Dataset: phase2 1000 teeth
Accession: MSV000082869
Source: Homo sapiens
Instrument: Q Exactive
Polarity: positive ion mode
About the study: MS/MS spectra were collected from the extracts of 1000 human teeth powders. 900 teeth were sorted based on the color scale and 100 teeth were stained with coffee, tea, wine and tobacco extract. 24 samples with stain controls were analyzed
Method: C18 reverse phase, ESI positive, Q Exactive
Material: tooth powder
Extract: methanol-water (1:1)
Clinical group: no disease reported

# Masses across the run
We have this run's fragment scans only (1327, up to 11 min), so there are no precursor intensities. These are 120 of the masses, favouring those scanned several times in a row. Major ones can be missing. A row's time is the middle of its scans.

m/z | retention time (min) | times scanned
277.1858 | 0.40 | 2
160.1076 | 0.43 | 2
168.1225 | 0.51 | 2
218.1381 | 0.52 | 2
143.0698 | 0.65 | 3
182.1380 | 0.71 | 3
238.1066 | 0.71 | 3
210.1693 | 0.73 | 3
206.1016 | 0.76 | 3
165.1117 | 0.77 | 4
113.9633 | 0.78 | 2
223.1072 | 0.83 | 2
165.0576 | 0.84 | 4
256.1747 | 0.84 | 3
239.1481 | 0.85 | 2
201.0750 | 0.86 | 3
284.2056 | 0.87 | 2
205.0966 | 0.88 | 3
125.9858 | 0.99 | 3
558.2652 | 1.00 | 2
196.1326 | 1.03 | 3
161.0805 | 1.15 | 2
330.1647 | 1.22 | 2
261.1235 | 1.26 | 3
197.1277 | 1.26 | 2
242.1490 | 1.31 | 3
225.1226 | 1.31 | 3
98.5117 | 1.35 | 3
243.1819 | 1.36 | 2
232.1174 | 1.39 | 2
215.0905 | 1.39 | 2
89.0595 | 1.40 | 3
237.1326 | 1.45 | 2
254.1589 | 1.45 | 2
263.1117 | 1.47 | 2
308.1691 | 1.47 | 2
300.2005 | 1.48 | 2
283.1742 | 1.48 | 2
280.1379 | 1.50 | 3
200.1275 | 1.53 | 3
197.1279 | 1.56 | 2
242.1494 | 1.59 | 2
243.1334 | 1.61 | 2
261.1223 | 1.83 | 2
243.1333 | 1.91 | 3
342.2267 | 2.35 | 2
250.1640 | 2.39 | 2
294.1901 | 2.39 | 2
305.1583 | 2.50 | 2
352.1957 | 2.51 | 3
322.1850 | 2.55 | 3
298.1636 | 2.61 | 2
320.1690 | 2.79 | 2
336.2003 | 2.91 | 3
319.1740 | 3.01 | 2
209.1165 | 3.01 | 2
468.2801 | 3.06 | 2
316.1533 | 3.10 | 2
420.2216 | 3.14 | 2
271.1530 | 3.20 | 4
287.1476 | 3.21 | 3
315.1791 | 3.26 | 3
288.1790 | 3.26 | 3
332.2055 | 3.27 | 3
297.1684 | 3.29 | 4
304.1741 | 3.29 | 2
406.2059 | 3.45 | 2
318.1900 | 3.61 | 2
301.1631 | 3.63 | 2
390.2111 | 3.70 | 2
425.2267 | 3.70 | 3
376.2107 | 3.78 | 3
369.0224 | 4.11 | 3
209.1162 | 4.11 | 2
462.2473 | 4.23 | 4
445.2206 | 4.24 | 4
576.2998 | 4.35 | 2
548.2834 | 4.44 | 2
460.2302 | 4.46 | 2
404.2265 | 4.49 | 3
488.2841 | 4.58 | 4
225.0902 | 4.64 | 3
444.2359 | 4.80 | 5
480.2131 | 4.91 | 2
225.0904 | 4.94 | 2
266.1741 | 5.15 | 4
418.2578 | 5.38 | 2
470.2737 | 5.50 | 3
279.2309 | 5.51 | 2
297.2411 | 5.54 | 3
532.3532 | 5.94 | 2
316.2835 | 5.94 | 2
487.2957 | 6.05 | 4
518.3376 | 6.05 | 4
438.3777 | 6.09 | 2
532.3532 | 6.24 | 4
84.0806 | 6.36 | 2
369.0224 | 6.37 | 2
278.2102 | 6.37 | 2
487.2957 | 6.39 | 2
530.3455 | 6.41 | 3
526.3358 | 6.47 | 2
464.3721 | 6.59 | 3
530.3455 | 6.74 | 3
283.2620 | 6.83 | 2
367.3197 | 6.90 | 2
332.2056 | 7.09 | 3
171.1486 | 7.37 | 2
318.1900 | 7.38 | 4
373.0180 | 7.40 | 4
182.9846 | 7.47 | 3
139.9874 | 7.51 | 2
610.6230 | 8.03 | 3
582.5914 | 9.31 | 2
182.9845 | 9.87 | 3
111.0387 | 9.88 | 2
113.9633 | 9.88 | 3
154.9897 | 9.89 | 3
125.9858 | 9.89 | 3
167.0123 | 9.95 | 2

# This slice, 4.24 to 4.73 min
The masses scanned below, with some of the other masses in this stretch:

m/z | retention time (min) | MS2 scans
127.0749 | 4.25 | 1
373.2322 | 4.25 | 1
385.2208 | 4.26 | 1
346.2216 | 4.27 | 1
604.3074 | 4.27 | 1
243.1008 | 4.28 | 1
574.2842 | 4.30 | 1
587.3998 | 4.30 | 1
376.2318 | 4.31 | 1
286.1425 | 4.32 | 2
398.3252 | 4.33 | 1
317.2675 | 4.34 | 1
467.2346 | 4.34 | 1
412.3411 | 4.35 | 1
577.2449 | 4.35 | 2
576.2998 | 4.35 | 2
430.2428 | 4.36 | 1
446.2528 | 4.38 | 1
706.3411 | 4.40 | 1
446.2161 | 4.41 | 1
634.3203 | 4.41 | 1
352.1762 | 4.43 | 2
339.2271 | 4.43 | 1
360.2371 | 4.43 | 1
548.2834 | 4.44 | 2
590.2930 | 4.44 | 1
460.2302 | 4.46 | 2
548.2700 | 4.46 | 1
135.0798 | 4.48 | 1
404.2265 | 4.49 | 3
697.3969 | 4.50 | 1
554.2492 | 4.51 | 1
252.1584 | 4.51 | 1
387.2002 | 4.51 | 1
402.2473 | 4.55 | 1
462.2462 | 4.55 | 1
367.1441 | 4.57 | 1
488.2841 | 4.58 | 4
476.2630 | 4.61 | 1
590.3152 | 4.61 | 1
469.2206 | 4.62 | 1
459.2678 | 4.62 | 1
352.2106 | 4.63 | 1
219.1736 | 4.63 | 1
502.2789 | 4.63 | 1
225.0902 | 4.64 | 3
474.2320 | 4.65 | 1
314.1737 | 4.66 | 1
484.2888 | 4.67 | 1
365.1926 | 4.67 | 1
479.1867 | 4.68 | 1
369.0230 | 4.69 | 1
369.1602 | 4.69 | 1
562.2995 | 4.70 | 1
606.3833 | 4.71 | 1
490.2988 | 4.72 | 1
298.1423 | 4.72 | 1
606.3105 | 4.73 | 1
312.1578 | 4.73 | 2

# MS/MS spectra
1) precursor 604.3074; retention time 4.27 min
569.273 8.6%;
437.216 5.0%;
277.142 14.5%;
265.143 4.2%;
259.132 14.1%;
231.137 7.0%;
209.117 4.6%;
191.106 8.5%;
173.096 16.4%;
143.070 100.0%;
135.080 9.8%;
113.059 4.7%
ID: C32H46NO10+; most likely C32H42O10 as [M+NH4]+. No structure assigned.
Candidates for C32H42O10 [M+NH4]+, with the chance of each:
  C=C(C)C(=O)OCC(O)COCC(O)COc1ccc(C(C)(C)c2ccc(OCC(O)COC(=O)C(=C)C)cc2)cc1 (in silico), p=0.16
  not listed, p=0.84
Annotated peaks:
  113.059 C6H9O2+
  135.080 C9H11O+
  143.070 C7H11O3+
  173.096 C12H13O+
  191.106 C12H15O2+
  209.117 C12H17O3+
  231.137 C15H19O2+
  259.132 C16H19O3+
  265.143 C15H21O4+
  277.142 C16H21O4+
  437.216 C23H33O8+
  569.273 C32H41O9+ loss of H2O + NH3

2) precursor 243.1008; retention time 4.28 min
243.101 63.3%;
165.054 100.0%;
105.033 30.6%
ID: C15H15O3+; most likely C15H14O3 as [M+H]+. No structure assigned. Class: Benzene and substituted derivatives.
Annotated peaks:
  105.033 C7H5O+
  165.054 C9H9O3+ loss of C6H6
  243.101 C15H15O3+ (precursor)

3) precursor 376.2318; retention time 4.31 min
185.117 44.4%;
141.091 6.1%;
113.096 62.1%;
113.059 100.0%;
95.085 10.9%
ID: C18H34NO7+; most likely C18H30O7 as [M+NH4]+. No structure assigned. Class: Carboxylic acids and derivatives.
Annotated peaks:
  95.085 C7H11+
  113.059 C6H9O2+
  113.096 C7H13O+
  141.091 C8H13O2+
  185.117 C10H17O3+

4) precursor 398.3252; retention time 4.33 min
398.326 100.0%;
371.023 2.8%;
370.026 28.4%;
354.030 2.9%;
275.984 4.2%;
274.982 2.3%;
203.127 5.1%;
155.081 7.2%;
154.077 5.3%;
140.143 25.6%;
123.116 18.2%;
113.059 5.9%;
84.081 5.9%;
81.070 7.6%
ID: Ion formula C23H44NO4+; adduct and structure open. A better scan would help confirm this.
Annotated peaks:
  81.070 C6H9+
  84.081 C5H10N+
  113.059 C6H9O2+
  123.116 C9H15+
  140.143 C9H18N+
  154.077 C12H10+•
  203.127 C10H19O4+
  398.326 C23H44NO4+ (precursor)

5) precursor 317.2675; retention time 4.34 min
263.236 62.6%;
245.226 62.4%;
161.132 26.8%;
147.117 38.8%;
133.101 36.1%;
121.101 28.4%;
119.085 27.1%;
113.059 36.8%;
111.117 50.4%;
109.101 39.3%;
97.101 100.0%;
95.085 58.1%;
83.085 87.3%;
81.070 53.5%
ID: C18H37O4+; most likely C18H36O4 as [M+H]+. No structure assigned. Class: Fatty Acyls.
Annotated peaks:
  81.070 C6H9+
  83.085 C6H11+
  95.085 C7H11+
  97.101 C7H13+
  109.101 C8H13+
  111.117 C8H15+
  113.059 C6H9O2+
  119.085 C9H11+
  121.101 C9H13+
  133.101 C10H13+
  147.117 C11H15+
  161.132 C12H17+
  245.226 C18H29+
  263.236 C18H31O+ loss of 3 H2O

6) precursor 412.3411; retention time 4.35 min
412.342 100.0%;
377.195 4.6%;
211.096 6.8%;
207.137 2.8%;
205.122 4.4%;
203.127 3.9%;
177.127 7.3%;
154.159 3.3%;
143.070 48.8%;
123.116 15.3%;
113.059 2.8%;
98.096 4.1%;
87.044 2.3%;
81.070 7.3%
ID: Ion formula probably C24H46NO4+.
Annotated peaks:
  81.070 C6H9+
  87.044 C4H7O2+
  98.096 C6H12N+
  113.059 C6H9O2+
  123.116 C9H15+
  143.070 C7H11O3+
  154.159 C10H20N+
  177.127 C12H17O+
  203.127 C10H19O4+
  205.122 C13H17O2+
  207.137 C13H19O2+
  211.096 C11H15O4+
  412.342 C24H46NO4+ (precursor)

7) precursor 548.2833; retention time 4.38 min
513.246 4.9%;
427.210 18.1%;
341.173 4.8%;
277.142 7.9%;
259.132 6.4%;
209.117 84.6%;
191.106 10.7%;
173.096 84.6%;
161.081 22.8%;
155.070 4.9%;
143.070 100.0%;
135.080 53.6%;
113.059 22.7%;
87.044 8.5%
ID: Ion formula C29H42NO9+; adduct and structure open. Class: Benzene and substituted derivatives.
Annotated peaks:
  87.044 C4H7O2+
  113.059 C6H9O2+
  135.080 C9H11O+
  143.070 C7H11O3+
  155.070 C8H11O3+
  161.081 C7H13O4+
  173.096 C12H13O+
  191.106 C12H15O2+
  209.117 C12H17O3+
  259.132 C16H19O3+
  277.142 C16H21O4+
  341.173 C21H25O4+
  427.210 C25H31O6+
  513.246 C29H37O8+ loss of H2O + NH3

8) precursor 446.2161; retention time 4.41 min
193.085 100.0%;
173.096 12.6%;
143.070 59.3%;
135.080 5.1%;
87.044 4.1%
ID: C24H32NO7+; most likely C24H28O7 as [M+NH4]+. No structure assigned. Class: Benzene and substituted derivatives.
Candidates for C24H28O7 [M+NH4]+, with the chance of each:
  C=C(C)C(=O)OCC(O)COc1ccc(C(C)(C)c2ccc(OCC(=O)O)cc2)cc1 (in silico), p=0.14
  not listed, p=0.86
Annotated peaks:
  87.044 C4H7O2+
  135.080 C9H11O+
  143.070 C7H11O3+
  173.096 C12H13O+
  193.085 C11H13O3+

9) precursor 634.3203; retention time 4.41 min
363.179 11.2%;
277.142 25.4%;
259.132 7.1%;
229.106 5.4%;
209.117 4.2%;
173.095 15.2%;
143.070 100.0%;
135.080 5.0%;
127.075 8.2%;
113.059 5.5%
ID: Ion formula probably C33H48NO11+.
Annotated peaks:
  113.059 C6H9O2+
  127.075 C7H11O2+
  135.080 C9H11O+
  143.070 C7H11O3+
  173.095 C12H13O+
  209.117 C12H17O3+
  229.106 C11H17O5+
  259.132 C16H19O3+
  277.142 C16H21O4+
  363.179 C20H27O6+

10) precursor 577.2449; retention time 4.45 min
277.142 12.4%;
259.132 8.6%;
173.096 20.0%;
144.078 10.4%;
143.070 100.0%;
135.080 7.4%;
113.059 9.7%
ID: Tentative formulas, best first: C30H41O9S+ 0.52. Assuming C30H41O9S+: assigned ions: 277.142 C16H21O4+, 259.132 C16H19O3+, 173.096 C12H13O+, 143.070 C7H11O3+, 135.080 C9H11O+, 113.059 C6H9O2+.

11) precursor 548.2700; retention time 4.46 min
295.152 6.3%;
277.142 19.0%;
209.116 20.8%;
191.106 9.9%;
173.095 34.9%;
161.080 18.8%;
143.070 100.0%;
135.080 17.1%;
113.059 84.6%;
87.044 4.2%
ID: Tentative formulas, best first: C25H42NO12+ 0.30. Low-mass fragments fit 143.070 C7H11O3+, 135.080 C9H11O+, 113.059 C6H9O2+.

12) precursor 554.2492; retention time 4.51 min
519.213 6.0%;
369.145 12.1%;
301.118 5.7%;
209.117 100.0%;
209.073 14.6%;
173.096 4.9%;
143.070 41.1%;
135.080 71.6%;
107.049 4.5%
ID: C28H41ClNO8+; most likely C28H37ClO8 as [M+NH4]+. No structure assigned. Class: Benzene and substituted derivatives.
Annotated peaks:
  107.049 C7H7O+
  135.080 C9H11O+
  143.070 C7H11O3+
  173.096 C12H13O+
  209.117 C12H17O3+
  301.118 C15H22ClO4+
  369.145 C19H26ClO5+
  519.213 C28H36ClO7+ loss of H2O + NH3

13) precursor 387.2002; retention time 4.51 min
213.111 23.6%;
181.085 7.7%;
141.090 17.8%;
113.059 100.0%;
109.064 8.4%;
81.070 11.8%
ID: Ion formula C19H31O8+; adduct and structure open. Class: Carboxylic acids and derivatives.
Annotated peaks:
  81.070 C6H9+
  109.064 C7H9O+
  113.059 C6H9O2+
  141.090 C8H13O2+
  181.085 C10H13O3+
  213.111 C11H17O4+

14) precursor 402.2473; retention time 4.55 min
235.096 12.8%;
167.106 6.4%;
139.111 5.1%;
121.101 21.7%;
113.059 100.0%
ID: Ion formula probably C20H36NO7+.
Annotated peaks:
  113.059 C6H9O2+
  121.101 C9H13+
  139.111 C9H15O+
  167.106 C10H15O2+

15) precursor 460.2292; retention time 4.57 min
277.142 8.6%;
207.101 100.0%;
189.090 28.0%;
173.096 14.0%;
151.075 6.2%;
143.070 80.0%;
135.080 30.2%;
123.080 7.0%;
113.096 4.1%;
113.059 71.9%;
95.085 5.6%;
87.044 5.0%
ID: C25H34NO7+; most likely C25H30O7 as [M+NH4]+. No structure assigned.
Annotated peaks:
  87.044 C4H7O2+
  95.085 C7H11+
  113.059 C6H9O2+
  113.096 C7H13O+
  123.080 C8H11O+
  135.080 C9H11O+
  143.070 C7H11O3+
  151.075 C9H11O2+
  173.096 C12H13O+
  189.090 C12H13O2+
  207.101 C12H15O3+
  277.142 C16H21O4+

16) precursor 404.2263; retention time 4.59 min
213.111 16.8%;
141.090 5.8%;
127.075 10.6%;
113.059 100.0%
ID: C19H34NO8+; most likely C19H30O8 as [M+NH4]+. No structure assigned. Class: Carboxylic acids and derivatives.
Annotated peaks:
  113.059 C6H9O2+
  127.075 C7H11O2+
  141.090 C8H13O2+
  213.111 C11H17O4+

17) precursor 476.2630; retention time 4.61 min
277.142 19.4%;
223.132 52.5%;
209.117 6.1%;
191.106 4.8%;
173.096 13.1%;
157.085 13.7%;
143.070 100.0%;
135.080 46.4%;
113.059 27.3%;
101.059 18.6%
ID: C26H38NO7+; most likely C26H34O7 as [M+NH4]+. No structure assigned. Class: Benzene and substituted derivatives.
Candidates for C26H34O7 [M+NH4]+, with the chance of each:
  CC=CC(=O)OCC(O)COc1ccc(C(C)(C)c2ccc(OCC(O)COC)cc2)cc1, p=0.13
  C=C(C)C(=O)OCC(O)COc1ccc(C(C)(C)c2ccc(OCC(O)COC)cc2)cc1 (in silico), p=0.10
  not listed, p=0.77
Annotated peaks:
  101.059 C5H9O2+
  113.059 C6H9O2+
  135.080 C9H11O+
  143.070 C7H11O3+
  157.085 C8H13O3+
  173.096 C12H13O+
  191.106 C12H15O2+
  209.117 C12H17O3+
  223.132 C13H19O3+
  277.142 C16H21O4+

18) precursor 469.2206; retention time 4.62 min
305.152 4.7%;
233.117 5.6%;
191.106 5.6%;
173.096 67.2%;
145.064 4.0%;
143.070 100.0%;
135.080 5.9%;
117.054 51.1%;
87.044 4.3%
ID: Ion formula probably C27H33O7+. This ion alone may not settle the call.
Annotated peaks:
  87.044 C4H7O2+
  117.054 C5H9O3+
  135.080 C9H11O+
  143.070 C7H11O3+
  145.064 C10H9O+
  173.096 C12H13O+
  191.106 C12H15O2+
  233.117 C14H17O3+
  305.152 C21H21O2+

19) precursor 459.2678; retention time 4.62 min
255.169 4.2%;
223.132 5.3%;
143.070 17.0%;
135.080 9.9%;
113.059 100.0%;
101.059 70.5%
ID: C22H39N2O8+; most likely C22H38N2O8 as [M+H]+. No structure assigned. Class: Carboxylic acids and derivatives.
Annotated peaks:
  101.059 C5H9O2+
  113.059 C6H9O2+
  135.080 C9H11O+
  143.070 C7H11O3+
  223.132 C13H19O3+
  255.169 C13H23N2O3+

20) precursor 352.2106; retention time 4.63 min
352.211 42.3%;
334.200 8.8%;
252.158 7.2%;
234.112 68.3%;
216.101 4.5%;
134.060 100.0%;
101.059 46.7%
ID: C19H30NO5+; most likely C19H29NO5 as [M+H]+. No structure assigned.
Annotated peaks:
  101.059 C5H9O2+
  134.060 C8H8NO+
  234.112 C13H16NO3+
  252.158 C14H22NO3+
  334.200 C19H28NO4+ loss of H2O
  352.211 C19H30NO5+ (precursor)

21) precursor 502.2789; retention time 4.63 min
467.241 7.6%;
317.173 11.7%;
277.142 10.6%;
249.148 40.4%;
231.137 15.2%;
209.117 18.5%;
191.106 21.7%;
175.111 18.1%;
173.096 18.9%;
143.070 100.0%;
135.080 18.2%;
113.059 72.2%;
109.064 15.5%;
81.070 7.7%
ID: C28H40NO7+; most likely C28H36O7 as [M+NH4]+. No structure assigned. Class: Benzene and substituted derivatives.
Annotated peaks:
  81.070 C6H9+
  109.064 C7H9O+
  113.059 C6H9O2+
  135.080 C9H11O+
  143.070 C7H11O3+
  173.096 C12H13O+
  175.111 C12H15O+
  191.106 C12H15O2+
  209.117 C12H17O3+
  231.137 C15H19O2+
  249.148 C15H21O3+
  277.142 C16H21O4+
  317.173 C19H25O4+
  467.241 C28H35O6+ loss of H2O + NH3

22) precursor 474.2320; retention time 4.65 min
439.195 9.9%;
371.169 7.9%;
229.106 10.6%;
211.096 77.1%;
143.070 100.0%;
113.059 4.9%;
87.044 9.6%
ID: C22H36NO10+; most likely C22H32O10 as [M+NH4]+. No structure assigned. Class: Carboxylic acids and derivatives.
Candidates for C22H32O10 [M+NH4]+, with the chance of each:
  C=C(C)C(=O)OCC(O)COC(=O)C1CCCCC1C(=O)OCC(O)COC(=O)C(=C)C, p=0.17
  C=C(C)C(=O)OCC(O)COC(=O)C1CCC(C(=O)OCC(O)COC(=O)C(=C)C)CC1, p=0.12
  C=C(C)C(=O)OCC(O)COC(=O)C(=C)CC(C)(C)C(=O)OCC(O)COC(=O)C(=C)C, p=0.09
  not listed, p=0.62
Annotated peaks:
  87.044 C4H7O2+
  113.059 C6H9O2+
  143.070 C7H11O3+
  211.096 C11H15O4+
  229.106 C11H17O5+
  371.169 C18H27O8+
  439.195 C22H31O9+ loss of H2O + NH3

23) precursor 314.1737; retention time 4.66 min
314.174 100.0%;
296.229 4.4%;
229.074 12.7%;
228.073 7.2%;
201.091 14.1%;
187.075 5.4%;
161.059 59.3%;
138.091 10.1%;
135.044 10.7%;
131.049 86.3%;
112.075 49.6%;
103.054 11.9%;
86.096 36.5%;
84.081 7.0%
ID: Ion formula C19H24NO3+; adduct and structure open. Class: Benzodioxoles.
Annotated peaks:
  84.081 C5H10N+
  86.096 C5H12N+
  103.054 C8H7+
  112.075 C6H10NO+
  131.049 C9H7O+
  135.044 C8H7O2+
  138.091 C8H12NO+
  161.059 C10H9O2+
  187.075 C12H11O2+
  201.091 C13H13O2+
  314.174 C19H24NO3+ (precursor)

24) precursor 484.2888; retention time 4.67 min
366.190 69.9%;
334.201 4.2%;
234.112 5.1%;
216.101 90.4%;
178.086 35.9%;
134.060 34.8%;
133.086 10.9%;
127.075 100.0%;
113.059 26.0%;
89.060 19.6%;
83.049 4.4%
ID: Ion formula probably C25H42NO8+.
Annotated peaks:
  83.049 C5H7O+
  89.060 C4H9O2+
  113.059 C6H9O2+
  127.075 C7H11O2+
  133.086 C6H13O3+
  134.060 C8H8NO+
  178.086 C10H12NO2+
  216.101 C13H14NO2+
  234.112 C13H16NO3+
  334.201 C19H28NO4+
  366.190 C19H28NO6+

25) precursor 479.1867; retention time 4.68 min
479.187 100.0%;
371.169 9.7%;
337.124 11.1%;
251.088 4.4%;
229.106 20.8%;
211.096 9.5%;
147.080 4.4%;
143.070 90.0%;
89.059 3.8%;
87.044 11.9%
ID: Comes out with scan 22, and together they fit one molecule, C22H32O10, as [M+NH4]+ there and [M+Na]+ here. The ion is then C22H32NaO10+.
Candidates for C22H32O10 [M+Na]+, with the chance of each:
  C=C(C)C(=O)OCC(O)COC(=O)C1CCCCC1C(=O)OCC(O)COC(=O)C(=C)C, p=0.08
  C=C(C)C(=O)OCC(O)COC(=O)C1CCC(C(=O)OCC(O)COC(=O)C(=C)C)CC1, p=0.04
  C=C(C)C(=O)OCC(O)COC(=O)C(=C)CC(C)(C)C(=O)OCC(O)COC(=O)C(=C)C, p=0.03
  not listed, p=0.85
Annotated peaks:
  87.044 C4H7O2+
  89.059 C4H9O2+
  143.070 C7H11O3+
  147.080 C10H11O+
  211.096 C11H15O4+
  229.106 C11H17O5+
  251.088 C11H16NaO5+
  337.124 C15H22NaO7+
  371.169 C18H27O8+
  479.187 C22H32NaO10+ (precursor)

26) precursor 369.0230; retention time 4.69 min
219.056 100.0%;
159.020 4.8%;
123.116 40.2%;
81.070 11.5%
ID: Reads as inorganic or metal-containing ion. A better scan would help confirm this.

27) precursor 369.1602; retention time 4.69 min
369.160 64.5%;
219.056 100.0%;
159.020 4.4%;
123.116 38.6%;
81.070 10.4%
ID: Tentative formulas, best first: C23H26ClO2+ 0.76. Assuming C23H26ClO2+: assigned ions: 219.056 C13H12ClO+, 159.020 C7H8ClO2+, 123.116 C9H15+, 81.070 C6H9+.

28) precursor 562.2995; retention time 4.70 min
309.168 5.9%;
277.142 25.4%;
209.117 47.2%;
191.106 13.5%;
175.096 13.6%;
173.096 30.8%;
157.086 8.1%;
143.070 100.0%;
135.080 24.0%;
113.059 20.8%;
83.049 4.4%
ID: Tentative formulas, best first: C30H44NO9+ 0.82. Assuming C30H44NO9+: fragments: 309.168 C17H25O5+, 277.142 C16H21O4+, 209.117 C12H17O3+, 191.106 C12H15O2+, 175.096 C8H15O4+, 173.096 C12H13O+, 157.086 C8H13O3+, 143.070 C7H11O3+, 135.080 C9H11O+, 113.059 C6H9O2+, 83.049 C5H7O+.

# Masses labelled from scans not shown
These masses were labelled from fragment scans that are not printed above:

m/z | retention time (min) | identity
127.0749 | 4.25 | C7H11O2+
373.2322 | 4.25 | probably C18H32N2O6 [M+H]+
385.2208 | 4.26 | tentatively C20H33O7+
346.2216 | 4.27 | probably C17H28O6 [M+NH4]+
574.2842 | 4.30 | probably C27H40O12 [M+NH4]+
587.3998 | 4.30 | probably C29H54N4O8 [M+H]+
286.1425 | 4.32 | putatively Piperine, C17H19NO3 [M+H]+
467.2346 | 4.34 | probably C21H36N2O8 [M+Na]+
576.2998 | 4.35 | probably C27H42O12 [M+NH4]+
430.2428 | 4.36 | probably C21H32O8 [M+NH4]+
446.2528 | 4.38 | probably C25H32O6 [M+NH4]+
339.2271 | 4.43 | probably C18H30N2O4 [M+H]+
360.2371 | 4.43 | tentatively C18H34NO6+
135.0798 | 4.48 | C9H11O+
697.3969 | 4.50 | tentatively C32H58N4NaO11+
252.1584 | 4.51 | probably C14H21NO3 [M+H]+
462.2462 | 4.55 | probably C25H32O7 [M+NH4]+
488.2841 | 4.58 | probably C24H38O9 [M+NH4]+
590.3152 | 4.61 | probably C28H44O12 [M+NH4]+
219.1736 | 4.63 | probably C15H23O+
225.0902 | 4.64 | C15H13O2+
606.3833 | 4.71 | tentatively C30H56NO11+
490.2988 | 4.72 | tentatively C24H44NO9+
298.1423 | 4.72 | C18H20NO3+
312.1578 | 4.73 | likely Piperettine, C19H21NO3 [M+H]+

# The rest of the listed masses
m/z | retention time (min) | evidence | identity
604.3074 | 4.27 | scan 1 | probably C32H42O10 [M+NH4]+
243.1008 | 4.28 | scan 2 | probably C15H14O3 [M+H]+
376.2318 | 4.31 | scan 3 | probably C18H30O7 [M+NH4]+
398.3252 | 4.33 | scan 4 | probably C23H44NO4+
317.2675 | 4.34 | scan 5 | probably C18H36O4 [M+H]+
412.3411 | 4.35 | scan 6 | tentatively C24H46NO4+
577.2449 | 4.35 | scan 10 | no label
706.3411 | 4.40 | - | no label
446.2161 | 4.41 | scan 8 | probably C24H28O7 [M+NH4]+
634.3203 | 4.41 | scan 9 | tentatively C33H48NO11+
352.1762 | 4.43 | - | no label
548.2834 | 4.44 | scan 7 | C29H42NO9+
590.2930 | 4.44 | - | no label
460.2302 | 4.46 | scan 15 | probably C25H30O7 [M+NH4]+
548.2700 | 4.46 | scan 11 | no label
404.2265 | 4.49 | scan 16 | probably C19H30O8 [M+NH4]+
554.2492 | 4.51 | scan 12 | probably C28H37ClO8 [M+NH4]+
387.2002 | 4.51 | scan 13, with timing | probably [M+H]+ of the molecule that gives 404.2265 (C19H30O8)
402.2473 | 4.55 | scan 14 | tentatively C20H36NO7+
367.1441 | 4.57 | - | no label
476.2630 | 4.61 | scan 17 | probably C26H34O7 [M+NH4]+
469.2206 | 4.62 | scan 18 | tentatively C27H33O7+
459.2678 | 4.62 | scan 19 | probably C22H38N2O8 [M+H]+
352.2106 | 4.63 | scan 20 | probably C19H29NO5 [M+H]+
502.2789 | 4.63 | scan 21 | probably C28H36O7 [M+NH4]+
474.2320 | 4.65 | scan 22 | probably C22H32O10 [M+NH4]+
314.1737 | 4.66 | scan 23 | C19H24NO3+
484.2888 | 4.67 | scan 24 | tentatively C25H42NO8+
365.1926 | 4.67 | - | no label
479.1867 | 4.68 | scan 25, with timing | probably [M+Na]+ of the molecule that gives 474.2320 (C22H32O10)
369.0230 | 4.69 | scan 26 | probably an inorganic or metal-containing ion
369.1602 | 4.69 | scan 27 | no label
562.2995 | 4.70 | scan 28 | no label
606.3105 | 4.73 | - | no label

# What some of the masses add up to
- At 4.49 min, 2 masses probably come from one molecule, C19H30O8: 404.2265 [M+NH4]+ and 387.2002 [M+H]+.
- At 4.65 min, 2 masses probably come from one molecule, C22H32O10: 474.2320 [M+NH4]+ and 479.1867 [M+Na]+.